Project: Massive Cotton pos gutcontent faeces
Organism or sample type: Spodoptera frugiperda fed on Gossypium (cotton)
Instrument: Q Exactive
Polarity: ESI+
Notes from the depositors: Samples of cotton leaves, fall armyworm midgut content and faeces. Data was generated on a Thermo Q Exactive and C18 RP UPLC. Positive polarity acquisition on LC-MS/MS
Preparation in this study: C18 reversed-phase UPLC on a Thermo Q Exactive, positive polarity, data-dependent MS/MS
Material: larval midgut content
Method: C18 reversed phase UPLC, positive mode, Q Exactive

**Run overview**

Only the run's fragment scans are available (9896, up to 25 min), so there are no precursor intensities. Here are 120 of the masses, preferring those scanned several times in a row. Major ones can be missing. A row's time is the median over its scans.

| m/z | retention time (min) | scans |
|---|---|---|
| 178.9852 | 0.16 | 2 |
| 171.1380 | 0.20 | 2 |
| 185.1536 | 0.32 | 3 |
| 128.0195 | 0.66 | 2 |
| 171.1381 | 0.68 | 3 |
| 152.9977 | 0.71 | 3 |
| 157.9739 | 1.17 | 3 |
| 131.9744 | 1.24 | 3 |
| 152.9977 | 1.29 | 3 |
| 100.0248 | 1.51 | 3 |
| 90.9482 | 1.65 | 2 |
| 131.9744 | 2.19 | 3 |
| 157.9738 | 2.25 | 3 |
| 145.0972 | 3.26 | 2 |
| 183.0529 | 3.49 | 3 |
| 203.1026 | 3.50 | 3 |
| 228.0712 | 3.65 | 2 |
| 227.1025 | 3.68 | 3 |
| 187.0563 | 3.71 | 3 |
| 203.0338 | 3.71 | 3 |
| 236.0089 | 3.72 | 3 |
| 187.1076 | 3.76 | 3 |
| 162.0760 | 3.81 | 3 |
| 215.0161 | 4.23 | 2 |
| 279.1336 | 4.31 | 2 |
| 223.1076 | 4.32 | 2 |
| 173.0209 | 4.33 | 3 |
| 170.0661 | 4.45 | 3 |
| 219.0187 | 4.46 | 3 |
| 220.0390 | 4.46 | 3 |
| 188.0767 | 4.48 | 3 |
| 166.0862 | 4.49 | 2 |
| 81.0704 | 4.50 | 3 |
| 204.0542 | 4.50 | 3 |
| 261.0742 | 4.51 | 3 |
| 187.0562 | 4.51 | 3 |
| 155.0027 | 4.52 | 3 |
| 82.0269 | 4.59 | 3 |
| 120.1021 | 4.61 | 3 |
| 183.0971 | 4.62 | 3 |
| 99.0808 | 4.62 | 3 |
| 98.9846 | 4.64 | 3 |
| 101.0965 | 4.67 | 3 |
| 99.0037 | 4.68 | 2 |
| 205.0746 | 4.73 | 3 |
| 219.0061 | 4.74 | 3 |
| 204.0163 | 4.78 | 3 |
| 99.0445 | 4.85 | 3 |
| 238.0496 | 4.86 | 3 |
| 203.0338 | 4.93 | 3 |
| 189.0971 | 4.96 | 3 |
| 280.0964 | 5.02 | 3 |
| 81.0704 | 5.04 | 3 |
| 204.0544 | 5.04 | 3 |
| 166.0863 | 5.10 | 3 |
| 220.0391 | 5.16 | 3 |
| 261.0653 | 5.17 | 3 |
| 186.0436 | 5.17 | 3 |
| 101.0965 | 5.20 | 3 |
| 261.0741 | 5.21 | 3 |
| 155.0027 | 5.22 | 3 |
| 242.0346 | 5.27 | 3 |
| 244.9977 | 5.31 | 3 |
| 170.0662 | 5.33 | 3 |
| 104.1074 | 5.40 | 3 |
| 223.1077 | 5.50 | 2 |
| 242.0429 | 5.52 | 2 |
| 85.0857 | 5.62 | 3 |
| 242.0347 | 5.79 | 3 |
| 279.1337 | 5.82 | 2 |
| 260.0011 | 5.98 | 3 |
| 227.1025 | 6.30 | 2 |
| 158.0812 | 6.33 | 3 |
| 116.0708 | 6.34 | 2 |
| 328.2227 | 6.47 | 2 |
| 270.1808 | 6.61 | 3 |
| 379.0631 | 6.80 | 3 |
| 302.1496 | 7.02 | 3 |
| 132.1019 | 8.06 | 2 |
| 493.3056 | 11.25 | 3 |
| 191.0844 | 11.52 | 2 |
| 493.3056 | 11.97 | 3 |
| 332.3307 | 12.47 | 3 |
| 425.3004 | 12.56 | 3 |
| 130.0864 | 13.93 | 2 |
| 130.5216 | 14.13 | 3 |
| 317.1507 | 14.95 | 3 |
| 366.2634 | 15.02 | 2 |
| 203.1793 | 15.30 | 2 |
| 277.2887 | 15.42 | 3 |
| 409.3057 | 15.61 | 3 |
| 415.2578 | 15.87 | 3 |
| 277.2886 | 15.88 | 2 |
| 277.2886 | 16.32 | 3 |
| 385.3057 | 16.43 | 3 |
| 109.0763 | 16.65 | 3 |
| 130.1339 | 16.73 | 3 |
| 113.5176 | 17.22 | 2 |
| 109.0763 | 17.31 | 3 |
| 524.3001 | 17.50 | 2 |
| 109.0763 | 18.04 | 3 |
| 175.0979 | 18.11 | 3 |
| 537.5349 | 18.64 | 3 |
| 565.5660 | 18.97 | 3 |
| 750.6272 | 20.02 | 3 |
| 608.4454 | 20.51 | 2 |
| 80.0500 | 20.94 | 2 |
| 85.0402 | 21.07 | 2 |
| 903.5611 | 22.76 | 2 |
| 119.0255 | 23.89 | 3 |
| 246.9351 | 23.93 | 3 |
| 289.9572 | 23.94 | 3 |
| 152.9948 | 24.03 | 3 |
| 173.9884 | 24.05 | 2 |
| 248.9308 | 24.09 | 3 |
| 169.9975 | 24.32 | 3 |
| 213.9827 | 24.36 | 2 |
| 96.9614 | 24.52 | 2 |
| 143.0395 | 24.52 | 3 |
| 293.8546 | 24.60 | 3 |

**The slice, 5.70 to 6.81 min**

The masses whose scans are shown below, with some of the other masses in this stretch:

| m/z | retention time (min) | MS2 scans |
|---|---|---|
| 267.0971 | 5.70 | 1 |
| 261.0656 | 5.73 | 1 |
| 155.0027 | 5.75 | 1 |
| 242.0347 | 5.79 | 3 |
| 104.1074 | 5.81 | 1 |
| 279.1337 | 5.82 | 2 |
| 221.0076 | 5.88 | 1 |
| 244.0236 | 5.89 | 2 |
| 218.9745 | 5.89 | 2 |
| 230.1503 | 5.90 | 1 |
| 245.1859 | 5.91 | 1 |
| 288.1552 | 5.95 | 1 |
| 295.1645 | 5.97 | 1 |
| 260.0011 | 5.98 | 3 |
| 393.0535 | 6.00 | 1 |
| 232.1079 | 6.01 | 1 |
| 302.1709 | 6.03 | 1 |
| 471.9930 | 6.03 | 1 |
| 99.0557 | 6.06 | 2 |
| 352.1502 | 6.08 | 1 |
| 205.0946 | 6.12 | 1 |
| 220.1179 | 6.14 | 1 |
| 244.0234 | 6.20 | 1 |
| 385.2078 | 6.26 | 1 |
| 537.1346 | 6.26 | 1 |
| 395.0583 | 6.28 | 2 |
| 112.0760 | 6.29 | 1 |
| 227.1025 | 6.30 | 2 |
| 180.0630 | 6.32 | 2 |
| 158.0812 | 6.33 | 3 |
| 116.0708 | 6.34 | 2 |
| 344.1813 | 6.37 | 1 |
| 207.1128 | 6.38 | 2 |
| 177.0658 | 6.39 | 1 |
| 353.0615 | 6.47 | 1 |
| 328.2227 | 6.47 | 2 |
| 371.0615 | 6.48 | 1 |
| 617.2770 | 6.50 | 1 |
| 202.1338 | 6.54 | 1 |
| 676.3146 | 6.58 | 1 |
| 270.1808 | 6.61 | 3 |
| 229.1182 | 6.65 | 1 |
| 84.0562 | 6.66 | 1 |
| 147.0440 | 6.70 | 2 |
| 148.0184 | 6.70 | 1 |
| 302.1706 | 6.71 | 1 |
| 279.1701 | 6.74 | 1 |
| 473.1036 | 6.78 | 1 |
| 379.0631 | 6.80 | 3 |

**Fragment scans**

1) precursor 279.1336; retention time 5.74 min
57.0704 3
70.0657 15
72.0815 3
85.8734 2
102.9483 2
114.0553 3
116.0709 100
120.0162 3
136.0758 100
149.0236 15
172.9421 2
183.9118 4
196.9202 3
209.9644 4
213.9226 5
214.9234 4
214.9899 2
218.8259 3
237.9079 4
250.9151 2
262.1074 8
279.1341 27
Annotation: Ion C14H19N2O4+, likely [M+H]+ of C14H18N2O4; structure open. Likely class: Carboxylic acids and derivatives.
Annotated peaks:
- m/z 70.0657 C4H8N+
- m/z 116.0709 C5H10NO2+ (loss of C9H9NO2)
- m/z 136.0758 C8H10NO+ (loss of C6H9NO3)
- m/z 149.0236 C8H5O3+ (loss of C6H14N2O)
- m/z 262.1074 C14H16NO4+ (loss of NH3)
- m/z 279.1341 C14H19N2O4+ precursor

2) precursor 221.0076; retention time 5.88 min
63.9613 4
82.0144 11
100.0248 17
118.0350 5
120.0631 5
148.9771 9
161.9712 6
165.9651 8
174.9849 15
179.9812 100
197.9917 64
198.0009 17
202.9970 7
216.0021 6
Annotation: Likely inorganic or metal-containing ion. This scan alone may not settle the call.

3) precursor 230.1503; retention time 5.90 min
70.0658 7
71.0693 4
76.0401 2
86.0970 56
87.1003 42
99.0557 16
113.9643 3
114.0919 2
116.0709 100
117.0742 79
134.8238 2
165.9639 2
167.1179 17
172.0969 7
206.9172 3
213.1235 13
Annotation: Precursor loses NH3 to 213.1235. Small ions: 116.0709 C5H10NO2+, 99.0557 C4H7N2O+, 86.0970 C5H12N+, 70.0658 C4H8N+. Commonly read as 86.0970 (leucine or isoleucine immonium), though other structures fit. No formula scored well. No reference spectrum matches.

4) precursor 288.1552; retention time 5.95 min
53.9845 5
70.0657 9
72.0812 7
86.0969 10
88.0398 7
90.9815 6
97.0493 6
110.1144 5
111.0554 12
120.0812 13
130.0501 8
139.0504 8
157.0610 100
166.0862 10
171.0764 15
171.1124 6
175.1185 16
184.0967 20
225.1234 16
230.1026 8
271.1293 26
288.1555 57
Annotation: Ion C12H22N3O5+, likely [M+H]+ of C12H21N3O5; structure open.
Annotated peaks:
- m/z 70.0657 C4H8N+
- m/z 72.0812 C4H10N+
- m/z 86.0969 C5H12N+
- m/z 88.0398 C3H6NO2+
- m/z 111.0554 C5H7N2O+ (loss of C7H15NO4)
- m/z 120.0812 C8H10N+ (loss of C4H12N2O5)
- m/z 130.0501 C5H8NO3+ (loss of C7H14N2O2)
- m/z 139.0504 C6H7N2O2+ (loss of C6H15NO3)
- m/z 157.0610 C6H9N2O3+ (loss of C6H13NO2)
- m/z 166.0862 C9H12NO2+ (loss of C3H10N2O3)
- m/z 171.0764 C7H11N2O3+ (loss of C5H11NO2)
- m/z 171.1124 C8H15N2O2+ (loss of C4H7NO3)
- m/z 184.0967 C9H14NO3+ (loss of C3H8N2O2)
- m/z 225.1234 C11H17N2O3+ (loss of CH5NO2)
- m/z 230.1026 C10H16NO5+ (loss of C2H6N2)
- m/z 271.1293 C12H19N2O5+ (loss of NH3)
- m/z 288.1555 C12H22N3O5+ precursor

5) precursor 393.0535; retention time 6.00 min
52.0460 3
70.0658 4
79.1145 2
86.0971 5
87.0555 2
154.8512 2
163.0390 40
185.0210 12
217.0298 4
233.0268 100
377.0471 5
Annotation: Candidate ion formulas, none certain: C14H14N2NaO10+ 0.16. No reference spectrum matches.

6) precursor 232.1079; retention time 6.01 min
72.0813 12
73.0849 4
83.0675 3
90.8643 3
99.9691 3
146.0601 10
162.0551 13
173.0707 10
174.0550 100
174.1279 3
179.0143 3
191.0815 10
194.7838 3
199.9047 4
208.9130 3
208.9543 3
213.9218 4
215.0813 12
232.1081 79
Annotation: Ion formula C12H14N3O2+; adduct and structure open.
Annotated peaks:
- m/z 72.0813 C4H10N+ (loss of C8H4N2O2)
- m/z 146.0601 C9H8NO+ (loss of C3H6N2O)
- m/z 162.0551 C9H8NO2+ (loss of C3H6N2)
- m/z 173.0707 C10H9N2O+ (loss of C2H5NO)
- m/z 174.0550 C10H8NO2+ (loss of C2H6N2)
- m/z 191.0815 C10H11N2O2+ (loss of C2H3N)
- m/z 215.0813 C12H11N2O2+ (loss of NH3)
- m/z 232.1081 C12H14N3O2+ precursor

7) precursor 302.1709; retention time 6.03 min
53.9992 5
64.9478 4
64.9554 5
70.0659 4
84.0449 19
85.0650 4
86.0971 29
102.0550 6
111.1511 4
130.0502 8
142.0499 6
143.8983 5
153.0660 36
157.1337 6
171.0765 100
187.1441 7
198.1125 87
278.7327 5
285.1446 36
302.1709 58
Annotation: Ion C13H24N3O5+, likely [M+H]+ of C13H23N3O5; structure open. Likely class: Carboxylic acids and derivatives.
Annotated peaks:
- m/z 70.0659 C4H8N+
- m/z 84.0449 C4H6NO+
- m/z 85.0650 C5H9O+
- m/z 86.0971 C5H12N+
- m/z 102.0550 C4H8NO2+
- m/z 130.0502 C5H8NO3+ (loss of C8H16N2O2)
- m/z 142.0499 C6H8NO3+ (loss of C7H16N2O2)
- m/z 153.0660 C7H9N2O2+ (loss of C6H15NO3)
- m/z 157.1337 C8H17N2O+ (loss of C5H7NO4)
- m/z 171.0765 C7H11N2O3+ (loss of C6H13NO2)
- m/z 187.1441 C9H19N2O2+ (loss of C4H5NO3)
- m/z 198.1125 C10H16NO3+ (loss of C3H8N2O2)
- m/z 285.1446 C13H21N2O5+ (loss of NH3)
- m/z 302.1709 C13H24N3O5+ precursor

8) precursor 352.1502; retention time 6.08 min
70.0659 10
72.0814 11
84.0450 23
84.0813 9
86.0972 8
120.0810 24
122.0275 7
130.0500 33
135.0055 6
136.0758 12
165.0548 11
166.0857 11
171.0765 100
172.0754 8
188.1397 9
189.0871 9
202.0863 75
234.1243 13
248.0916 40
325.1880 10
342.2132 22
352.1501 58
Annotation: Ion C16H22N3O6+, likely [M+H]+ of C16H21N3O6; structure open. Likely class: Carboxylic acids and derivatives.
Annotated peaks:
- m/z 70.0659 C4H8N+
- m/z 72.0814 C4H10N+
- m/z 84.0450 C4H6NO+
- m/z 84.0813 C5H10N+
- m/z 86.0972 C5H12N+
- m/z 120.0810 C8H10N+
- m/z 130.0500 C5H8NO3+
- m/z 136.0758 C8H10NO+
- m/z 165.0548 C9H9O3+ (loss of C7H13N3O3)
- m/z 166.0857 C9H12NO2+ (loss of C7H10N2O4)
- m/z 171.0765 C7H11N2O3+ (loss of C9H11NO3)
- m/z 172.0754 C11H10NO+ (loss of C5H12N2O5)
- m/z 188.1397 C8H18N3O2+ (loss of C8H4O4)
- m/z 189.0871 C7H13N2O4+ (loss of C9H9NO2)
- m/z 202.0863 C12H12NO2+ (loss of C4H10N2O4)
- m/z 234.1243 C12H16N3O2+ (loss of C4H6O4)
- m/z 248.0916 C13H14NO4+ (loss of C3H8N2O2)
- m/z 352.1501 C16H22N3O6+ precursor

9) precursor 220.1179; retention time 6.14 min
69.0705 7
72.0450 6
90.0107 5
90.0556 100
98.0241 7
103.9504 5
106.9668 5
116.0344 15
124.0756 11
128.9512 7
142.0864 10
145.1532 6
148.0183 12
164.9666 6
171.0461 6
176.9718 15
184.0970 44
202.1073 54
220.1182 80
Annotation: [M+H]+ of C9H17NO5. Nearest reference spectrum pantothenic acid, CC(C)(CO)C(O)C(=O)NCCC(=O)O; the fit is partial, so an isomer is as likely. (Organic oxygen compounds > Organooxygen compounds).
Annotated peaks:
- m/z 69.0705 C5H9+ (loss of C4H9NO5)
- m/z 72.0450 C3H6NO+ (loss of C6H12O4)
- m/z 90.0556 C3H8NO2+ (loss of C6H10O3)
- m/z 98.0241 C4H4NO2+
- m/z 116.0344 C4H6NO3+ (loss of C5H12O2)
- m/z 124.0756 C7H10NO+
- m/z 142.0864 C7H12NO2+ (loss of C2H6O3)
- m/z 184.0970 C9H14NO3+ (loss of 2 H2O)
- m/z 202.1073 C9H16NO4+ (loss of H2O)
- m/z 220.1182 C9H18NO5+ precursor

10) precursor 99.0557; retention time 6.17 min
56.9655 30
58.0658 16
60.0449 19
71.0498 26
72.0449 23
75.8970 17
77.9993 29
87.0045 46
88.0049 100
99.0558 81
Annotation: Ion formula probably C4H7N2O+. The call may need more than this one scan.

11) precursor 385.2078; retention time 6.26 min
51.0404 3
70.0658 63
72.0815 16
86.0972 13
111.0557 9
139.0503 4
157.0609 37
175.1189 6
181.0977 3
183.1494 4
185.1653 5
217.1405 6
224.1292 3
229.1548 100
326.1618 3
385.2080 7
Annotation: Ion C17H29N4O6+, likely [M+H]+ of C17H28N4O6; structure open.
Annotated peaks:
- m/z 70.0658 C4H8N+
- m/z 72.0815 C4H10N+
- m/z 86.0972 C5H12N+
- m/z 111.0557 C5H7N2O+
- m/z 157.0609 C6H9N2O3+
- m/z 175.1189 C6H15N4O2+
- m/z 183.1494 C10H19N2O+
- m/z 185.1653 C10H21N2O+
- m/z 229.1548 C11H21N2O3+ (loss of C6H8N2O3)
- m/z 385.2080 C17H29N4O6+ precursor

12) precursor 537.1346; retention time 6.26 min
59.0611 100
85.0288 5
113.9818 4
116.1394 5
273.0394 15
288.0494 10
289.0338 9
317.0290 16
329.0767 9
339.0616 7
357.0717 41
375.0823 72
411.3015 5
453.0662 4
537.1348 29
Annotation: Precursor loses C6H10O5 to 375.0823, C6H12O6 to 357.0717. Candidate ion formulas, none certain: C23H25N2O13+ 0.59. If right, neutral C23H24N2O13, [M+H]+. Under C23H25N2O13+: peaks explained: 453.0662 C19H17O13+, 375.0823 C17H15N2O8+, 357.0717 C17H13N2O7+, 339.0616 C17H11N2O6+, 329.0767 C16H13N2O6+, 317.0290 C15H9O8+, 273.0394 C14H9O6+, 113.9818 C3NO4+, 85.0288 C4H5O2+, 59.0611 C2H7N2+. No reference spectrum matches.

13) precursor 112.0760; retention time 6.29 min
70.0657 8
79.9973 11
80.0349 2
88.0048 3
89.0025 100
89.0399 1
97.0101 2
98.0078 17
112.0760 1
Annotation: Ion formula C6H10NO+; adduct and structure open. Possibly formed in the source. Much of the strong signal is not assigned to this ion.

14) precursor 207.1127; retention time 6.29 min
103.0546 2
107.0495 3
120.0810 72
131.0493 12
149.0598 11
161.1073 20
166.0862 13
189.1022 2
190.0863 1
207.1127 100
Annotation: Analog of N-acetylphenylalanine (CC(=O)NC(Cc1ccccc1)C(=O)O); mass difference -0.9840, +HN -O. Formula C11H14N2O2, [M+H]+. Suggests O replaced by NH (such as acid to amide). Treat the relationship as a lead only.
Annotated peaks:
- m/z 103.0546 C8H7+ (loss of C3H8N2O2)
- m/z 107.0495 C7H7O+ (loss of C4H8N2O)
- m/z 120.0810 C8H10N+ (loss of C3H5NO2)
- m/z 131.0493 C9H7O+ (loss of C2H8N2O)
- m/z 149.0598 C9H9O2+ (loss of C2H6N2)
- m/z 161.1073 C10H13N2+ (loss of CH2O2)
- m/z 166.0862 C9H12NO2+ (loss of C2H3N)
- m/z 189.1022 C11H13N2O+ (loss of H2O)
- m/z 190.0863 C11H12NO2+ (loss of NH3)
- m/z 207.1127 C11H15N2O2+ precursor

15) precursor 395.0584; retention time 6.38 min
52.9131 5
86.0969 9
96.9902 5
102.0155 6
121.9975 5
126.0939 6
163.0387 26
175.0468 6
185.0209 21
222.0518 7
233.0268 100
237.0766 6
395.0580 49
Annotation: [M+Na]+ of C15H16O11; best candidate, uncertain: 2-O-caffeoylglucaric acid, O=C(C=Cc1ccc(O)c(O)c1)OC(C(=O)O)C(O)C(O)C(O)C(=O)O. Likely class: Organooxygen compounds.
Chance of each structure for C15H16O11 [M+Na]+:
- 2-O-caffeoylglucaric acid, O=C(C=Cc1ccc(O)c(O)c1)OC(C(=O)O)C(O)C(O)C(O)C(=O)O, p=0.56
- O=C(C=Cc1ccc(O)c(O)c1)OC(=O)C(O)C(O)C(O)C(O)C(=O)O, p=0.04
- something else, p=0.40
Annotated peaks:
- m/z 96.9902 C2H2NaO3+
- m/z 163.0387 C9H7O3+
- m/z 185.0209 C9H6NaO3+
- m/z 233.0268 C6H10NaO8+ (loss of C9H6O3)
- m/z 237.0766 C12H13O5+ (loss of C3H3NaO6)
- m/z 395.0580 C15H16NaO11+ precursor

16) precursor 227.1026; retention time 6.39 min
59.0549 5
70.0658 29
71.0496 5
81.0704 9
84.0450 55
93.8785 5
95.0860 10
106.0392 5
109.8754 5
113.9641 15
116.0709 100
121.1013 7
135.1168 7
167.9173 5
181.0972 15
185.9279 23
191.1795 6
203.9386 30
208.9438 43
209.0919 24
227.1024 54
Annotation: Ion C10H15N2O4+, likely [M+H]+ of C10H14N2O4; structure open. Likely class: Carboxylic acids and derivatives.
Annotated peaks:
- m/z 70.0658 C4H8N+ (loss of C6H7NO4)
- m/z 71.0496 C4H7O+ (loss of C6H8N2O3)
- m/z 81.0704 C6H9+ (loss of C4H6N2O4)
- m/z 84.0450 C4H6NO+ (loss of C6H9NO3)
- m/z 95.0860 C7H11+ (loss of C3H4N2O4)
- m/z 116.0709 C5H10NO2+ (loss of C5H5NO2)
- m/z 121.1013 C9H13+ (loss of CH2N2O4)
- m/z 181.0972 C9H13N2O2+ (loss of CH2O2)
- m/z 209.0919 C10H13N2O3+ (loss of H2O)
- m/z 227.1024 C10H15N2O4+ precursor

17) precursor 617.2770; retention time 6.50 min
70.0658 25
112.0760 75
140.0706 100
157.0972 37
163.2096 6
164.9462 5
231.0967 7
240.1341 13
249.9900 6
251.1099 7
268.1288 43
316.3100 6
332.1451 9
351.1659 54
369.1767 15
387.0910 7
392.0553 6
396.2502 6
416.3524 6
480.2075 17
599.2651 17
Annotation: Ion C25H41N6O12+, likely [M+H]+ of C25H40N6O12; structure open. Likely class: Polypeptides.
Chance of each structure for C25H40N6O12 [M+H]+:
- CC(=O)N1CCCC1C(=O)NC(CCC(N)=O)C(=O)NC(C(=O)NC(CCC(=O)O)C(=O)NC(C(=O)O)C(C)O)C(C)O (in silico), p=0.19
- something else, p=0.81
Annotated peaks:
- m/z 70.0658 C4H8N+
- m/z 112.0760 C6H10NO+
- m/z 140.0706 C7H10NO2+
- m/z 157.0972 C7H13N2O2+
- m/z 240.1341 C11H18N3O3+
- m/z 251.1099 C6H15N6O5+
- m/z 268.1288 C10H16N6O3+•
- m/z 387.0910 C12H15N6O9+
- m/z 396.2502 C20H34N3O5+

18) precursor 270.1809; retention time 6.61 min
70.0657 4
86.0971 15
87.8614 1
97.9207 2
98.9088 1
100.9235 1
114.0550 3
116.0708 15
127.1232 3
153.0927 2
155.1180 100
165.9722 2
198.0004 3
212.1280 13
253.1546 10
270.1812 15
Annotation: Ion C13H24N3O3+, likely [M+H]+ of C13H23N3O3; structure open. Likely class: Carboxylic acids and derivatives.
Annotated peaks:
- m/z 70.0657 C4H8N+
- m/z 86.0971 C5H12N+ (loss of C8H12N2O3)
- m/z 116.0708 C5H10NO2+ (loss of C8H14N2O)
- m/z 155.1180 C8H15N2O+ (loss of C5H9NO2)
- m/z 212.1280 C11H18NO3+ (loss of C2H6N2)
- m/z 253.1546 C13H21N2O3+ (loss of NH3)
- m/z 270.1812 C13H24N3O3+ precursor

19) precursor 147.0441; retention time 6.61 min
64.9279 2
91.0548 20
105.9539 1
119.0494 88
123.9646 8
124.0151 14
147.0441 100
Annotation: Ion formula C9H7O2+; adduct and structure open.
Annotated peaks:
- m/z 91.0548 C7H7+ (loss of C2O2)
- m/z 119.0494 C8H7O+ (loss of CO)
- m/z 147.0441 C9H7O2+ precursor

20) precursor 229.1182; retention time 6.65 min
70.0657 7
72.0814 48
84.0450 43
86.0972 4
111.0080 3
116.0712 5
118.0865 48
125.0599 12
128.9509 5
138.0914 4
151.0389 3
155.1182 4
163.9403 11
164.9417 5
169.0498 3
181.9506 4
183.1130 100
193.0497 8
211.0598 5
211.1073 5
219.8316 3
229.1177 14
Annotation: Ion formula C10H17N2O4+; adduct and structure open. Likely class: Carboxylic acids and derivatives.
Chance of each structure for C10H16N2O4 [M+H]+:
- Pyroglutamylvaline, CC(C)C(NC(=O)C1CCC(=O)N1)C(=O)O, p=0.29
- 3-(3,6-dioxo-5-propan-2-ylpiperazin-2-yl)propanoic acid, CC(C)C1NC(=O)C(CCC(=O)O)NC1=O, p=0.07
- something else, p=0.64
Annotated peaks:
- m/z 70.0657 C4H8N+ (loss of C6H9NO4)
- m/z 72.0814 C4H10N+ (loss of C6H7NO4)
- m/z 84.0450 C4H6NO+ (loss of C6H11NO3)
- m/z 116.0712 C5H10NO2+ (loss of C5H7NO2)
- m/z 118.0865 C5H12NO2+ (loss of C5H5NO2)
- m/z 125.0599 C7H9O2+ (loss of C3H8N2O2)
- m/z 183.1130 C9H15N2O2+ (loss of CH2O2)
- m/z 211.1073 C10H15N2O3+ (loss of H2O)
- m/z 229.1177 C10H17N2O4+ precursor

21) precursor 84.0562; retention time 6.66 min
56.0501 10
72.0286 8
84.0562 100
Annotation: Ion formula probably C3H6N3+.

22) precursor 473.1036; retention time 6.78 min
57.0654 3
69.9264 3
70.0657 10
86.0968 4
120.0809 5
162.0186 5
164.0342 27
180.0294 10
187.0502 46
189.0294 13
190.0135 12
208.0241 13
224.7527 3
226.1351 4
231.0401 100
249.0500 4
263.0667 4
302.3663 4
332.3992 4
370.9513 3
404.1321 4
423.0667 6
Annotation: Candidate ion formulas, none certain: C18H21N2O13+ 0.67. If right, neutral C18H20N2O13, [M+H]+. Under C18H21N2O13+: assigned product ions: 423.0667 C17H15N2O11+, 263.0667 C12H11N2O5+, 231.0401 C11H7N2O4+, 208.0241 C9H6NO5+, 189.0294 C9H5N2O3+, 187.0502 C10H7N2O2+, 180.0294 C8H6NO4+, 164.0342 C8H6NO3+, 120.0809 C8H10N+, 86.0968 C5H12N+, 70.0657 C4H8N+. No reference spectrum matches.

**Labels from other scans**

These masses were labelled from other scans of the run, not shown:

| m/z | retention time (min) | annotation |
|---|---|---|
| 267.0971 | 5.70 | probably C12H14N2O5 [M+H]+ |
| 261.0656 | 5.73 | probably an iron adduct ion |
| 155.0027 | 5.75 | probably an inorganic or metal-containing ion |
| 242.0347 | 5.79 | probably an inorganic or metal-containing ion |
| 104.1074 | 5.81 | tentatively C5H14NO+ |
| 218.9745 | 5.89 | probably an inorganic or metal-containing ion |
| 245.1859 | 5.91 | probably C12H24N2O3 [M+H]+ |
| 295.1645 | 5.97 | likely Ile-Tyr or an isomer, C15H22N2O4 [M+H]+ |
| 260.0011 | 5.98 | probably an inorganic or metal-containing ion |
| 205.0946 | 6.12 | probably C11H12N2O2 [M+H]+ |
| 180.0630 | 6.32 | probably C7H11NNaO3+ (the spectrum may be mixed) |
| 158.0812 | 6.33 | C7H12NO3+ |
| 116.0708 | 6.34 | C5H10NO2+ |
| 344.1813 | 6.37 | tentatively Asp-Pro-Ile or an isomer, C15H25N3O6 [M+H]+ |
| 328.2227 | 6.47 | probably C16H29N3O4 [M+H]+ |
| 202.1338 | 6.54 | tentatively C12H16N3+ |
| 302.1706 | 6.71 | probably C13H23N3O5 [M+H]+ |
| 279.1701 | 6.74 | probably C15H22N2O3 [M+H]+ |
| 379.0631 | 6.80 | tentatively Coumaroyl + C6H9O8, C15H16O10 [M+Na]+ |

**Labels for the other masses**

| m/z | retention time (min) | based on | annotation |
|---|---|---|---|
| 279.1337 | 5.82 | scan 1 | probably C14H18N2O4 [M+H]+ |
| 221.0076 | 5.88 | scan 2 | probably an inorganic or metal-containing ion |
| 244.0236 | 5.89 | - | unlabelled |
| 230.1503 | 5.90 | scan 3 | unlabelled |
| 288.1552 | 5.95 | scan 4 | probably C12H21N3O5 [M+H]+ |
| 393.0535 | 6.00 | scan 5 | unlabelled |
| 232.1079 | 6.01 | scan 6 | C12H14N3O2+ |
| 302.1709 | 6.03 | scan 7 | probably C13H23N3O5 [M+H]+ |
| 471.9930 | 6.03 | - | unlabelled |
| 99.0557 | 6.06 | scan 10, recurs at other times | tentatively C4H7N2O+ (perhaps background, or a peak's tail) |
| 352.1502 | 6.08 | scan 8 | probably C16H21N3O6 [M+H]+ |
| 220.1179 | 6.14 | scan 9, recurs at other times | tentatively pantothenic acid or an isomer, C9H17NO5 [M+H]+ (perhaps background, or a peak's tail) |
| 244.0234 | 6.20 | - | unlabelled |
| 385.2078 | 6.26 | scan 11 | probably C17H28N4O6 [M+H]+ |
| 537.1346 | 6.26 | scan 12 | unlabelled |
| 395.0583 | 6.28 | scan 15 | tentatively 2-O-caffeoylglucaric acid, C15H16O11 [M+Na]+ |
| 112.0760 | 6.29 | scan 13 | probably C6H10NO+ (the spectrum may be mixed) |
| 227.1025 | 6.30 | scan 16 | probably C10H14N2O4 [M+H]+ |
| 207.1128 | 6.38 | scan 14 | probably C11H14N2O2 [M+H]+ |
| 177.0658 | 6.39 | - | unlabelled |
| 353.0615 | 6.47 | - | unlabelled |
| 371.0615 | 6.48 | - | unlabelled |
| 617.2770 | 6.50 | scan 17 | probably C25H40N6O12 [M+H]+ |
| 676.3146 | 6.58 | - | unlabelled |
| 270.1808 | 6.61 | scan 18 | probably C13H23N3O3 [M+H]+ |
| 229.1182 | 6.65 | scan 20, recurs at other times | C10H17N2O4+ (perhaps background, or a peak's tail) |
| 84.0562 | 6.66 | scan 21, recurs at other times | tentatively C3H6N3+ (perhaps background, or a peak's tail) |
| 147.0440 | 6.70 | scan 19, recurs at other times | C9H7O2+ (perhaps background, or a peak's tail) |
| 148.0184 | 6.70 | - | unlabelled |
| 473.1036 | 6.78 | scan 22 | unlabelled |